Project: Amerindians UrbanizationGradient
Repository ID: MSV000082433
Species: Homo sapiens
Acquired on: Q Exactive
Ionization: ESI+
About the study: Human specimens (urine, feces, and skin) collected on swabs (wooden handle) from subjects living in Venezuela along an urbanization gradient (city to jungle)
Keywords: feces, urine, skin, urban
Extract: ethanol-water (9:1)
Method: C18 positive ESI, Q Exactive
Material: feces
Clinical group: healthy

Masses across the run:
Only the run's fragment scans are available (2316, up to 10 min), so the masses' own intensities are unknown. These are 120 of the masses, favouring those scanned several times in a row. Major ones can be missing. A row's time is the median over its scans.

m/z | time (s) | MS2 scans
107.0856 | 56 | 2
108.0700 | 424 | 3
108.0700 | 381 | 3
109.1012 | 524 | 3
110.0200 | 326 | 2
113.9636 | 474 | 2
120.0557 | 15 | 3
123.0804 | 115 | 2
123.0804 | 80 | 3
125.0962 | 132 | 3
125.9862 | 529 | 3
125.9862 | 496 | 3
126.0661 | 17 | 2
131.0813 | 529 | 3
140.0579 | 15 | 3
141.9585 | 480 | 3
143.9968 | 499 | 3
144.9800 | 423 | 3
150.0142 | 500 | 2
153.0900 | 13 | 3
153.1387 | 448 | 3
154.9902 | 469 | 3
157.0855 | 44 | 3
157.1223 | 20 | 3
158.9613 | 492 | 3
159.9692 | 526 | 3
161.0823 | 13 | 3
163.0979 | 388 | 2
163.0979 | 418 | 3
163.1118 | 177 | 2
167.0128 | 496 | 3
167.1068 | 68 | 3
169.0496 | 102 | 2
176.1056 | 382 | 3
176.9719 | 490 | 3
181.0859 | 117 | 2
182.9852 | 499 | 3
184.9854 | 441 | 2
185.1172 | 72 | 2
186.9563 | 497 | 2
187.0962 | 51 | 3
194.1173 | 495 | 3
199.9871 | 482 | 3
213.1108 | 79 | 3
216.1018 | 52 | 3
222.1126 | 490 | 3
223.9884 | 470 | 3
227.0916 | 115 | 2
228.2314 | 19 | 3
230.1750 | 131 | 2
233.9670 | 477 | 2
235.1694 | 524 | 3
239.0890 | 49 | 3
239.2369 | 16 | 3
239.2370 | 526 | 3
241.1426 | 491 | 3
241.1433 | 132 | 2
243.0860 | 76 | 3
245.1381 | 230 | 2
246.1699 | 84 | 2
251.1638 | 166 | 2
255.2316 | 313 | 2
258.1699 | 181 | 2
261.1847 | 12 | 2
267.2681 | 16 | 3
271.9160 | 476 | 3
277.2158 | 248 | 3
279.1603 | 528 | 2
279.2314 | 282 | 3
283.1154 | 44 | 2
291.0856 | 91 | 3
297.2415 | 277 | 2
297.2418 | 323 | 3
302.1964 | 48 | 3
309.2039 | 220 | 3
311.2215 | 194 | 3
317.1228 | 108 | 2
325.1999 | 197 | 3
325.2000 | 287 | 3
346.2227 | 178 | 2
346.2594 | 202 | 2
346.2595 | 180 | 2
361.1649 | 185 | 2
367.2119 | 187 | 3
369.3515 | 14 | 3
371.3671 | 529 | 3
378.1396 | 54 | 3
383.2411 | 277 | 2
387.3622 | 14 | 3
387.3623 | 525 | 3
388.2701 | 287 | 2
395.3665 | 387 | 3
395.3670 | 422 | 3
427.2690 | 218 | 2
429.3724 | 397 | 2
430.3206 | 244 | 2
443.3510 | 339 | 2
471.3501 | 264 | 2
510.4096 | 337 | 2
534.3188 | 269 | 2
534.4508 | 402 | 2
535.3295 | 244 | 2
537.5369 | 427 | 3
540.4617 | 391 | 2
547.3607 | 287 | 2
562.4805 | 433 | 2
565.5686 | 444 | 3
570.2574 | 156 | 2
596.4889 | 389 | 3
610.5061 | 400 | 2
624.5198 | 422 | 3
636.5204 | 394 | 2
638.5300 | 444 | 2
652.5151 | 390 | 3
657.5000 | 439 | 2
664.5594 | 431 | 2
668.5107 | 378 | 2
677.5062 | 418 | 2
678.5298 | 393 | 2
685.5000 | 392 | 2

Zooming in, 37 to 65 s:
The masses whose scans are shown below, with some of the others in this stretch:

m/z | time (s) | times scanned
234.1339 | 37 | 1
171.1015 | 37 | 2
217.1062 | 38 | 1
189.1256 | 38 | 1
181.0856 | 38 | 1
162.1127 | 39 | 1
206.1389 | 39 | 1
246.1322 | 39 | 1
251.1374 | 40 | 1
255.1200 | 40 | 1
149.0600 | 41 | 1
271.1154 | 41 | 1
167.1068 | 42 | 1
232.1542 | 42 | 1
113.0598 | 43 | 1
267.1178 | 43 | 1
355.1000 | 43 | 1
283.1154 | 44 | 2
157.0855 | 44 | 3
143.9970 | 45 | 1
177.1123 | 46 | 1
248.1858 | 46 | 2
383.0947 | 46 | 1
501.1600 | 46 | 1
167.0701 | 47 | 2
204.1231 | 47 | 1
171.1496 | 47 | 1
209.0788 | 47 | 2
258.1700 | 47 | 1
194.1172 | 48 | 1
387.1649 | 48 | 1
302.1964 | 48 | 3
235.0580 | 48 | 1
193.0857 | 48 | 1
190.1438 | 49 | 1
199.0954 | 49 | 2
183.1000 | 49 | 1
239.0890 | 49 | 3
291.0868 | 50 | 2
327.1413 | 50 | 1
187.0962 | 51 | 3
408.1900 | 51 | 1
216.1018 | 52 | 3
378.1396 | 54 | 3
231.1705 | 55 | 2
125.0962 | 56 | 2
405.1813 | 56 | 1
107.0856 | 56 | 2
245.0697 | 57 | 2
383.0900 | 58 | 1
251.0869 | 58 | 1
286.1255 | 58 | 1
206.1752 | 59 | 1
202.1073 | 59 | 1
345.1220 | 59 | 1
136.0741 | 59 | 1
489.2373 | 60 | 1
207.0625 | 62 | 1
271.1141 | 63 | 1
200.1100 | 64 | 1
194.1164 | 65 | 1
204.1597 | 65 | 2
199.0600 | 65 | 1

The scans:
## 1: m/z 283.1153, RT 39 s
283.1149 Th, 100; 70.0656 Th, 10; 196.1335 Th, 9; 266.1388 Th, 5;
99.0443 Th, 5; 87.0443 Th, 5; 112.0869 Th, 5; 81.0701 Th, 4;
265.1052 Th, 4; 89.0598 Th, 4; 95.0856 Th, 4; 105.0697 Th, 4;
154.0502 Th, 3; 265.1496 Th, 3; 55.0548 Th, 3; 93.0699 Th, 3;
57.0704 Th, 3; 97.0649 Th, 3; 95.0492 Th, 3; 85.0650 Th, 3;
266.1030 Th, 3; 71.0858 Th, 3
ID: Neutral losses: H2O to 265.1052. Fragments with one fitting formula: 112.0869 C5H10N3+, 105.0697 C8H9+, 99.0443 C5H7O2+, 97.0649 C6H9O+, 95.0856 C7H11+, 93.0699 C7H9+, 89.0598 C4H9O2+, 87.0443 C4H7O2+, 85.0650 C5H9O+, 81.0701 C6H9+, 71.0858 C5H11+, 70.0656 C4H8N+, 57.0704 C4H9+, 55.0548 C4H7+.

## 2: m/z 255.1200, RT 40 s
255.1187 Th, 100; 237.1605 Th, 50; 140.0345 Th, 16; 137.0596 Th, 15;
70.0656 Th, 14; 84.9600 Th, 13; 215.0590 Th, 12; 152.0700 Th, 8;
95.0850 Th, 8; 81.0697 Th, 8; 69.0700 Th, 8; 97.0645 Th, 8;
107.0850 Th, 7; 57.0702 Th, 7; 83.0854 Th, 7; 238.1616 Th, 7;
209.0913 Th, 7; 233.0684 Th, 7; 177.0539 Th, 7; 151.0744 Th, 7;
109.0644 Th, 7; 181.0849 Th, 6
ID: Fragments with one fitting formula: 95.0850 C7H11+, 83.0854 C6H11+, 81.0697 C6H9+, 69.0700 C5H9+, 57.0702 C4H9+.

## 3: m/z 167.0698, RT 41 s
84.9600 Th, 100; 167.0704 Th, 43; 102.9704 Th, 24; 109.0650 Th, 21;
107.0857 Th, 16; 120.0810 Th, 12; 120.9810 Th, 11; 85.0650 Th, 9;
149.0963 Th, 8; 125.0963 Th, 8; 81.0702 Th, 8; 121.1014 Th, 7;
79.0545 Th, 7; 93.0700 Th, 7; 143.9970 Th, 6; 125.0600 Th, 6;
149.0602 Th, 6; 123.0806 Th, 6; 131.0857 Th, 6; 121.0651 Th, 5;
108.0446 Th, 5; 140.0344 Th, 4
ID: Fragments with one fitting formula: 125.0600 C7H9O2+, 121.0651 C8H9O+, 109.0650 C7H9O+, 107.0857 C8H11+, 93.0700 C7H9+, 85.0650 C5H9O+, 81.0702 C6H9+, 79.0545 C6H7+.

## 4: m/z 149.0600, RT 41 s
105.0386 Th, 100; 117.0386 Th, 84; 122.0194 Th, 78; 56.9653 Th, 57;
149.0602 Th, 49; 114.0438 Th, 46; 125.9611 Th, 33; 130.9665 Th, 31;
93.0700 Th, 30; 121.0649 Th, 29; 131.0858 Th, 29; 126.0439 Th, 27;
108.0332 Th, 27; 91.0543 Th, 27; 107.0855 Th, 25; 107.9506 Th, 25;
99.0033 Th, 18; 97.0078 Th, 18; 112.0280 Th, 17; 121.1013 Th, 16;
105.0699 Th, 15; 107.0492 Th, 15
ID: Ion formula probably C9H9O2+. Some main peaks are unassigned, so the spectrum may be mixed.

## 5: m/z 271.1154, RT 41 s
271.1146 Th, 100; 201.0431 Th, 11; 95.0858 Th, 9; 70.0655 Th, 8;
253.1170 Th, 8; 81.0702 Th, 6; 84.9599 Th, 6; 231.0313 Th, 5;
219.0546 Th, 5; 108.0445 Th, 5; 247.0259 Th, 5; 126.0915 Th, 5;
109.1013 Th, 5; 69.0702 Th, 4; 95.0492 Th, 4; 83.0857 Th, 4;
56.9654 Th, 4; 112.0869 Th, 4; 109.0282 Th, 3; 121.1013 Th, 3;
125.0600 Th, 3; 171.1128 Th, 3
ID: Fragments with one fitting formula: 126.0915 C7H12NO+, 112.0869 C5H10N3+, 109.1013 C8H13+, 95.0858 C7H11+, 83.0857 C6H11+, 81.0702 C6H9+, 70.0655 C4H8N+, 69.0702 C5H9+.

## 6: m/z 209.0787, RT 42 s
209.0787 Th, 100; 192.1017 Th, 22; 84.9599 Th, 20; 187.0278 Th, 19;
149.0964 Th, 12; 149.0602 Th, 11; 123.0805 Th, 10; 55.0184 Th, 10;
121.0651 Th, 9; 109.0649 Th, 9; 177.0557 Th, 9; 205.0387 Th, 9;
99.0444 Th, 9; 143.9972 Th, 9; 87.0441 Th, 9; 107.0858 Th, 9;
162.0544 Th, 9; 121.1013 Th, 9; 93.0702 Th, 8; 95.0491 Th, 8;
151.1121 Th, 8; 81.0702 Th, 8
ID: Ion formula C9H14NaO4+; adduct and structure open. Another ion of the same compound would help confirm this.

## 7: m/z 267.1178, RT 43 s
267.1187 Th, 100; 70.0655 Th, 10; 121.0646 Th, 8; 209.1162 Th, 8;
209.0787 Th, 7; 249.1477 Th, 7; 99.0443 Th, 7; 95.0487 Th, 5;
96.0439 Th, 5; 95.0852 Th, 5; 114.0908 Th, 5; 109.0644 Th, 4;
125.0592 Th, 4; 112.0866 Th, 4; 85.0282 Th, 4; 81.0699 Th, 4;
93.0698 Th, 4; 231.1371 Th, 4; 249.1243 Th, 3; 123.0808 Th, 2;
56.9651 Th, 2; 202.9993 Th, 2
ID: Fragments with one fitting formula: 112.0866 C5H10N3+, 99.0443 C5H7O2+, 95.0852 C7H11+, 93.0698 C7H9+, 85.0282 C4H5O2+, 81.0699 C6H9+, 70.0655 C4H8N+.

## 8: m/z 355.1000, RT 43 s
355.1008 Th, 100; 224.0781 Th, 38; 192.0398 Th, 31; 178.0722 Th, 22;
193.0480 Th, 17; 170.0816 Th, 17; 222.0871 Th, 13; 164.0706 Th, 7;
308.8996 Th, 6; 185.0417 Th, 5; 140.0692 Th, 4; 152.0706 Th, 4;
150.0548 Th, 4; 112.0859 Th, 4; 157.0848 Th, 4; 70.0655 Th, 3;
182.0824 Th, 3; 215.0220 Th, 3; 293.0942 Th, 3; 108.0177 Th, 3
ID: Ion formula probably C14H20NaO9+. This scan alone may not settle the call.

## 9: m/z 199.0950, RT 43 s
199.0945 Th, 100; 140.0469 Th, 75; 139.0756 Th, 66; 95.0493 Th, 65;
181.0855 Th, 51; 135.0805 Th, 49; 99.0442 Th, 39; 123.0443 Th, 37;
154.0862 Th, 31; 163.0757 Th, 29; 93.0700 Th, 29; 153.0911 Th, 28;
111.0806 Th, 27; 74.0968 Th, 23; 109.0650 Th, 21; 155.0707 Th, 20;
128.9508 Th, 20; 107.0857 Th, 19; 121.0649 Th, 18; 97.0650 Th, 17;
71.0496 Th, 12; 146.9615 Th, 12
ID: Neutral losses: H2O to 181.0855. Fragments with one fitting formula: 155.0707 C8H11O3+, 123.0443 C7H7O2+, 111.0806 C7H11O+, 109.0650 C7H9O+, 107.0857 C8H11+, 99.0442 C5H7O2+, 97.0650 C6H9O+, 95.0493 C6H7O+, 93.0700 C7H9+, 71.0496 C4H7O+.

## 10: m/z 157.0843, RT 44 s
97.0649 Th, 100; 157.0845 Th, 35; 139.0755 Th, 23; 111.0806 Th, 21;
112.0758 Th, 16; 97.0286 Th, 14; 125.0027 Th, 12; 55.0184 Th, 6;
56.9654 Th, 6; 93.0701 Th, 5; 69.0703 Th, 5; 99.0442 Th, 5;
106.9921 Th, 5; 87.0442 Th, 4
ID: Ion formula probably C6H14NaO3+. This scan alone may not settle the call.
Fragment ions: 55.0184 = C3H3O+; 69.0703 = C5H9+; 87.0442 = C4H7O2+; 97.0649 = C6H9O+; 157.0845 = precursor

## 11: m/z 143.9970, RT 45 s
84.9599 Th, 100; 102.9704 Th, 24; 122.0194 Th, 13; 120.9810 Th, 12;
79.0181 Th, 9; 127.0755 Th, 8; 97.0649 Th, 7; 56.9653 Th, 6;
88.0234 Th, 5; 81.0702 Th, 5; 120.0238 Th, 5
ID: Reads as inorganic or metal-containing ion.

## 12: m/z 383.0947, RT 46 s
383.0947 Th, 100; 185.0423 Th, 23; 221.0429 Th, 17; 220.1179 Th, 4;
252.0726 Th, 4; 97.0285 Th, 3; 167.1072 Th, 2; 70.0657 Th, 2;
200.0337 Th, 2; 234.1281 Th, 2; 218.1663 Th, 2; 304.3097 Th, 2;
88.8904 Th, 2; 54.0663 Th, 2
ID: C15H20NaO10+; most likely C15H20O10 as [M+Na]+. No structure assigned. This scan alone may not settle the call.
Fragment ions: 97.0285 = C5H5O2+; 167.1072 = C10H15O2+; 185.0423 = C6H10NaO5+; 221.0429 = C9H10NaO5+; 383.0947 = precursor

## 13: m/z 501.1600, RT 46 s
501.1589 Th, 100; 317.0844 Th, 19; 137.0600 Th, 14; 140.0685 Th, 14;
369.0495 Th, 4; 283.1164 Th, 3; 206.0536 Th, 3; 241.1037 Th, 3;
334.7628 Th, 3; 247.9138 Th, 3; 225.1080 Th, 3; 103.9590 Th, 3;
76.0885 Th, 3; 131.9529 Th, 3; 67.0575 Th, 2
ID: Ion formula C20H30NaO13+; adduct and structure open. This scan alone may not settle the call.

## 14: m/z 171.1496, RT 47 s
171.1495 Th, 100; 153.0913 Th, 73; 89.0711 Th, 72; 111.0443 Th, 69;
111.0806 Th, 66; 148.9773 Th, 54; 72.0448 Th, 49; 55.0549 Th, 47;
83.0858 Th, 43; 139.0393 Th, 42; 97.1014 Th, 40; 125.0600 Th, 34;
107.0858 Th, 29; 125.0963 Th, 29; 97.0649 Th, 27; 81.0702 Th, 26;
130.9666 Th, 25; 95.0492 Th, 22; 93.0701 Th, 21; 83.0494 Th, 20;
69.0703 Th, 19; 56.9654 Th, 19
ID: C9H19N2O+; most likely C9H18N2O as [M+H]+. No structure assigned.
Possible structures for C9H18N2O [M+H]+ (probability): 3-Cyclohexyl-1,1-dimethylurea, CN(C)C(=O)NC1CCCCC1 0.11; something else 0.89
Fragment ions: 55.0549 = C4H7+; 69.0703 = C5H9+; 72.0448 = C3H6NO+ (loss of C6H13N); 81.0702 = C6H9+ (loss of C3H10N2O); 83.0494 = C5H7O+ (loss of C4H12N2); 83.0858 = C6H11+ (loss of C3H8N2O); 89.0711 = C3H9N2O+ (loss of C6H10); 93.0701 = C7H9+; 97.0649 = C6H9O+ (loss of C3H10N2); 97.1014 = C7H13+ (loss of C2H6N2O); 107.0858 = C8H11+; 111.0806 = C7H11O+ (loss of C2H8N2); 171.1495 = precursor

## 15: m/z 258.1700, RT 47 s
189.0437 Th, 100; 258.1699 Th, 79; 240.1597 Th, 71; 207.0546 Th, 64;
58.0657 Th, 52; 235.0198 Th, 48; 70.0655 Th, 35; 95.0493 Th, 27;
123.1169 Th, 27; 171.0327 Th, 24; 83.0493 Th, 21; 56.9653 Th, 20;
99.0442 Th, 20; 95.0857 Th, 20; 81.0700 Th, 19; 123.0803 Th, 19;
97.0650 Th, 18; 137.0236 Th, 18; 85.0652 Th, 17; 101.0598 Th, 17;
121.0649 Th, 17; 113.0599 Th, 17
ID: Ion formula probably C13H24NO4+.
Fragment ions: 81.0700 = C6H9+; 83.0493 = C5H7O+; 85.0652 = C5H9O+; 95.0493 = C6H7O+; 95.0857 = C7H11+; 97.0650 = C6H9O+; 99.0442 = C5H7O2+; 101.0598 = C5H9O2+; 113.0599 = C6H9O2+; 121.0649 = C8H9O+; 123.1169 = C9H15+; 137.0236 = C7H5O3+; 240.1597 = C13H22NO3+ (loss of H2O); 258.1699 = precursor

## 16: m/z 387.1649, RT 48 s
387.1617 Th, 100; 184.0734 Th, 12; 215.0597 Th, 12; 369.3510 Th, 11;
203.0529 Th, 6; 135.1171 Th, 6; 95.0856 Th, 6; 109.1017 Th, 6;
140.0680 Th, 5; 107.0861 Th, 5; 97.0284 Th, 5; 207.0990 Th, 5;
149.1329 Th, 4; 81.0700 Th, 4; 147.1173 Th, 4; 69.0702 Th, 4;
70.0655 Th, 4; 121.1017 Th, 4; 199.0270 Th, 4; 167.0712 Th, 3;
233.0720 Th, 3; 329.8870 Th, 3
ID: Fragments with one fitting formula: 167.0712 C9H11O3+, 149.1329 C11H17+, 109.1017 C8H13+, 107.0861 C8H11+, 95.0856 C7H11+, 81.0700 C6H9+, 70.0655 C4H8N+, 69.0702 C5H9+.

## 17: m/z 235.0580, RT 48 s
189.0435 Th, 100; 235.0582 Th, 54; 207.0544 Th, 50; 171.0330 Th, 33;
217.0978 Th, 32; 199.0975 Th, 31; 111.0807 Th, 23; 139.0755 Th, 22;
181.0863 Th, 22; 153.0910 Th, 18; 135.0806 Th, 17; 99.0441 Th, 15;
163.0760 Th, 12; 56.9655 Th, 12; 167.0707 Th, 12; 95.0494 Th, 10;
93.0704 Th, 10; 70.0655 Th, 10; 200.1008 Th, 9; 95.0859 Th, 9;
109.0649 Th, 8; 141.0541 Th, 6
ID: Ion formula probably C10H12NaO5+. This scan alone may not settle the call.

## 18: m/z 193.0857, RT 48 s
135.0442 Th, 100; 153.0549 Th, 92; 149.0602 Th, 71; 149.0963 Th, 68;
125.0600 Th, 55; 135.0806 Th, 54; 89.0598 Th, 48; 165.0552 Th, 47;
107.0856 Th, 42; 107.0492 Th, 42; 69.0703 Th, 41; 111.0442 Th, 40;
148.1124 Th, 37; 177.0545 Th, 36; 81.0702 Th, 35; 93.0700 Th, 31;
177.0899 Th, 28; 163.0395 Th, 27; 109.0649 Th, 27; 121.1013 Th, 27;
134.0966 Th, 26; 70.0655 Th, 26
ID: Neutral losses: C2H4 to 165.0552, CO2 to 149.0963, C3H2O3 to 107.0856. Fragments with one fitting formula: 153.0549 C8H9O3+, 149.0963 C10H13O+, 135.0806 C9H11O+, 125.0600 C7H9O2+, 111.0442 C6H7O2+, 107.0856 C8H11+, 93.0700 C7H9+, 81.0702 C6H9+, 70.0655 C4H8N+, 69.0703 C5H9+.

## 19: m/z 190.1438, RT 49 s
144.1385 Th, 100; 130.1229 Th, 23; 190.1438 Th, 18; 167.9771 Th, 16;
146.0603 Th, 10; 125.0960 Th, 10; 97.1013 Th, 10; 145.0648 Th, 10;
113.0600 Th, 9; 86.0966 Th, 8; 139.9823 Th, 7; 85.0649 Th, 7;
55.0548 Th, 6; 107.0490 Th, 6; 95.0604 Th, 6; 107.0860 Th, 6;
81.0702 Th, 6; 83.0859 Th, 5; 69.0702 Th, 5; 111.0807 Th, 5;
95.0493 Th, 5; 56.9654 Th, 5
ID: Tentatively CC(C)CC(NC(C)CO)C(=O)O or a related isomer (C9H19NO3, [M+H]+). Likely class: Carboxylic acids and derivatives.
Possible structures for C9H19NO3 [M+H]+ (probability): CC(C)CC(NC(C)CO)C(=O)O 0.44; CCC(C)C(NC(C)CO)C(=O)O 0.05; 2-(2-hydroxypropylamino)-4-methylpentanoic acid, CC(C)CC(NCC(C)O)C(=O)O 0.03; something else 0.48
Fragment ions: 55.0548 = C4H7+; 69.0702 = C5H9+; 81.0702 = C6H9+; 83.0859 = C6H11+; 85.0649 = C5H9O+; 86.0966 = C5H12N+; 95.0493 = C6H7O+; 97.1013 = C7H13+ (loss of C2H7NO3); 107.0860 = C8H11+; 111.0807 = C7H11O+; 113.0600 = C6H9O2+; 130.1229 = C7H16NO+ (loss of C2H4O2); 144.1385 = C8H18NO+ (loss of CH2O2); 190.1438 = precursor

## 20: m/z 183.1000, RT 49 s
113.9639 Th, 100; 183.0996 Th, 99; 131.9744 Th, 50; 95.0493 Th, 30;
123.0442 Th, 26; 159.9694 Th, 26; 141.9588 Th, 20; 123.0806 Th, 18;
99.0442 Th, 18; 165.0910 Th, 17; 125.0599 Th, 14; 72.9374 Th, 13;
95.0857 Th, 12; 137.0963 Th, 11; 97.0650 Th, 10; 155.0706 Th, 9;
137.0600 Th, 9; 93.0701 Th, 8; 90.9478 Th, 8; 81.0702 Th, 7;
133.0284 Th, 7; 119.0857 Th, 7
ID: Ion formula probably C6H11N6O+. This scan alone may not settle the call. Some main peaks are unassigned, so the spectrum may be mixed.

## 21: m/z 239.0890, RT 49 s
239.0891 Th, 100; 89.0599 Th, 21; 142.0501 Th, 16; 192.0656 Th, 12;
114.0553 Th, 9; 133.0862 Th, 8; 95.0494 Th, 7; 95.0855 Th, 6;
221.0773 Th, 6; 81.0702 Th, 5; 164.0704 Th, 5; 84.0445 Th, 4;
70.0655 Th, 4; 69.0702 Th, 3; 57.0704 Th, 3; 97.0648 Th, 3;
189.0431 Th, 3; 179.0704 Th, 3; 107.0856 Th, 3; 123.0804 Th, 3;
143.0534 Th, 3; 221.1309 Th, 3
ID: Fragments with one fitting formula: 114.0553 C5H8NO2+, 107.0856 C8H11+, 95.0855 C7H11+, 95.0494 C6H7O+, 89.0599 C4H9O2+, 84.0445 C4H6NO+, 81.0702 C6H9+, 70.0655 C4H8N+, 69.0702 C5H9+, 57.0704 C4H9+.

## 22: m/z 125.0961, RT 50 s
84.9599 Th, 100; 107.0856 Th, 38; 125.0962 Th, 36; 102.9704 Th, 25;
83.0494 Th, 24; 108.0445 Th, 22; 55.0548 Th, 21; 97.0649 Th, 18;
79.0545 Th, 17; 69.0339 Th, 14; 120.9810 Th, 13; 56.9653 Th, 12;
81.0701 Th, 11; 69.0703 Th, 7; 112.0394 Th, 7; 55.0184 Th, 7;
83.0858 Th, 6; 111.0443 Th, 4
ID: Ion formula probably C8H13O+. Possibly formed in the source.

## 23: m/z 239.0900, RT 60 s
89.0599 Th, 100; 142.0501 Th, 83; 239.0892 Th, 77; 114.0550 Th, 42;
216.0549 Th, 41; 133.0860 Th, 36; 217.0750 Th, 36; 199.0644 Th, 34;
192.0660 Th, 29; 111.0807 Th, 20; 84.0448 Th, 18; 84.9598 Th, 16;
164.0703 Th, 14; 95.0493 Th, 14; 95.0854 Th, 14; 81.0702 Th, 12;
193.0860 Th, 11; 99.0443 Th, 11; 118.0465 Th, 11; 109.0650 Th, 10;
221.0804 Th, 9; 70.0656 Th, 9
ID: Ion formula probably C10H16NaO5+. This scan alone may not settle the call.

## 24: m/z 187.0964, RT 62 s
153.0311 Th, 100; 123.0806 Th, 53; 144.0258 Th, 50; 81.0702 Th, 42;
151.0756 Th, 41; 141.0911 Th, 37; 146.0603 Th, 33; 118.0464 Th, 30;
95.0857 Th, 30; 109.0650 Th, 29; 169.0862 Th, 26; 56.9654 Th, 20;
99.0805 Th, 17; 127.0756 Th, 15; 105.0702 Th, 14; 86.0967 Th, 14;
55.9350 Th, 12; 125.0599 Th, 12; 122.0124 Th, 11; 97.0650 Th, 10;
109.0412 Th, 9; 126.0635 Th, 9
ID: Neutral losses: H2O to 169.0862, 2 H2O to 151.0756, CH2O2 to 141.0911, C2H4O2 to 127.0756. Fragments with one fitting formula: 127.0756 C7H11O2+, 125.0599 C7H9O2+, 109.0650 C7H9O+, 97.0650 C6H9O+, 95.0857 C7H11+, 81.0702 C6H9+.

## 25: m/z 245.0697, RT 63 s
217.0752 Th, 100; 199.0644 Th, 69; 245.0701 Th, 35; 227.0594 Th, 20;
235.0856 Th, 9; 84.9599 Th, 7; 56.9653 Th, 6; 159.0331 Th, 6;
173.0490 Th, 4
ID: Reads as metal adduct ion.

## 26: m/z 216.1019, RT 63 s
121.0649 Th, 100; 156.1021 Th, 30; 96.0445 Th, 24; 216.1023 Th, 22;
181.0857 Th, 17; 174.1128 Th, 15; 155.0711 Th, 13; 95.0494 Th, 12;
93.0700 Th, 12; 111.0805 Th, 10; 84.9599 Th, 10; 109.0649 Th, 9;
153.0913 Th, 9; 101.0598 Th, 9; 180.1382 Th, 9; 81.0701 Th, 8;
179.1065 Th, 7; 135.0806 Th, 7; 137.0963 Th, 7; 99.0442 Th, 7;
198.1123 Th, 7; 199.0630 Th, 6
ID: C13H14NO2+; most likely C13H13NO2 as [M+H]+. No structure assigned.
Fragment ions: 81.0701 = C6H9+; 93.0700 = C7H9+; 95.0494 = C6H7O+; 96.0445 = C5H6NO+; 99.0442 = C5H7O2+; 101.0598 = C5H9O2+; 109.0649 = C7H9O+; 111.0805 = C7H11O+; 121.0649 = C8H9O+ (loss of C5H5NO); 135.0806 = C9H11O+ (loss of C4H3NO); 216.1023 = precursor

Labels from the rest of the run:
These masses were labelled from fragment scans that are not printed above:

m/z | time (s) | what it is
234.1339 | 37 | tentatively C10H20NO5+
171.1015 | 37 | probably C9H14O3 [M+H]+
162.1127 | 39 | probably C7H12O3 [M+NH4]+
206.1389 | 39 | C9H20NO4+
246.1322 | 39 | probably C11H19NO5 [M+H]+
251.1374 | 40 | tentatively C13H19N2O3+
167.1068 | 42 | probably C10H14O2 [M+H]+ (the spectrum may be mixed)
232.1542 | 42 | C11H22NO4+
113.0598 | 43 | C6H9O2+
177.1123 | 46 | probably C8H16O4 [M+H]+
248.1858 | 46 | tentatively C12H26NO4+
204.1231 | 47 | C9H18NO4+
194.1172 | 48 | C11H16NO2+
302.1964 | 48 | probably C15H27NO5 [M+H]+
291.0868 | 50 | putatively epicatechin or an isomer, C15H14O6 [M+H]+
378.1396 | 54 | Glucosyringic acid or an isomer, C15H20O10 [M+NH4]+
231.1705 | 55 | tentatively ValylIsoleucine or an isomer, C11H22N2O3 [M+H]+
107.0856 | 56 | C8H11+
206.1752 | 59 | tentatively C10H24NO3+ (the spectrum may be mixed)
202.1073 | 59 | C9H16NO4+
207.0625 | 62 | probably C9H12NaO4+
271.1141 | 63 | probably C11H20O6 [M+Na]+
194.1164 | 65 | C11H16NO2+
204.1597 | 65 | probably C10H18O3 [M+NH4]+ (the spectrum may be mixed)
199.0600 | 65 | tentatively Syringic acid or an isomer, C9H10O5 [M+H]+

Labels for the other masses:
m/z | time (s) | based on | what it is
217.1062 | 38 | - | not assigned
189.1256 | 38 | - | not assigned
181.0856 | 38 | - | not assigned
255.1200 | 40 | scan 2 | not assigned
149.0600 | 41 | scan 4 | tentatively C9H9O2+ (the spectrum may be mixed)
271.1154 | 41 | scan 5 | not assigned
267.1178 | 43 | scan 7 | not assigned
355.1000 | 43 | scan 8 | tentatively C14H20NaO9+
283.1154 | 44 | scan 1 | not assigned
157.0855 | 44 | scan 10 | tentatively C6H14NaO3+
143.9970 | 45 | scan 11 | probably an inorganic or metal-containing ion
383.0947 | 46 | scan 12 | probably C15H20O10 [M+Na]+
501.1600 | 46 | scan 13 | probably C20H30NaO13+
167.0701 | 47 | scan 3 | not assigned
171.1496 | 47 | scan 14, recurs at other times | probably C9H18N2O [M+H]+ (perhaps background, or a peak's tail)
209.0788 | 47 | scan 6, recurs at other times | probably C9H14NaO4+ (perhaps background, or a peak's tail)
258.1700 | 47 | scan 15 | tentatively C13H24NO4+
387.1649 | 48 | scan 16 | not assigned
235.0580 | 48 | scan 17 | tentatively C10H12NaO5+
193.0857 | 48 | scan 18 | not assigned
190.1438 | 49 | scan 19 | tentatively CC(C)CC(NC(C)CO)C(=O)O or an isomer, C9H19NO3 [M+H]+
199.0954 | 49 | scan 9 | not assigned
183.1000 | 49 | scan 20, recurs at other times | tentatively C6H11N6O+ (the spectrum may be mixed) (perhaps background, or a peak's tail)
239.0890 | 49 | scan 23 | tentatively C10H16NaO5+
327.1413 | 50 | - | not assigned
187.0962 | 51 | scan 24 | not assigned
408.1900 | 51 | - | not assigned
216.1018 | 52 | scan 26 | probably C13H13NO2 [M+H]+
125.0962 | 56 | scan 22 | tentatively C8H13O+
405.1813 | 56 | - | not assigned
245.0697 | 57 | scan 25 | probably a metal adduct ion
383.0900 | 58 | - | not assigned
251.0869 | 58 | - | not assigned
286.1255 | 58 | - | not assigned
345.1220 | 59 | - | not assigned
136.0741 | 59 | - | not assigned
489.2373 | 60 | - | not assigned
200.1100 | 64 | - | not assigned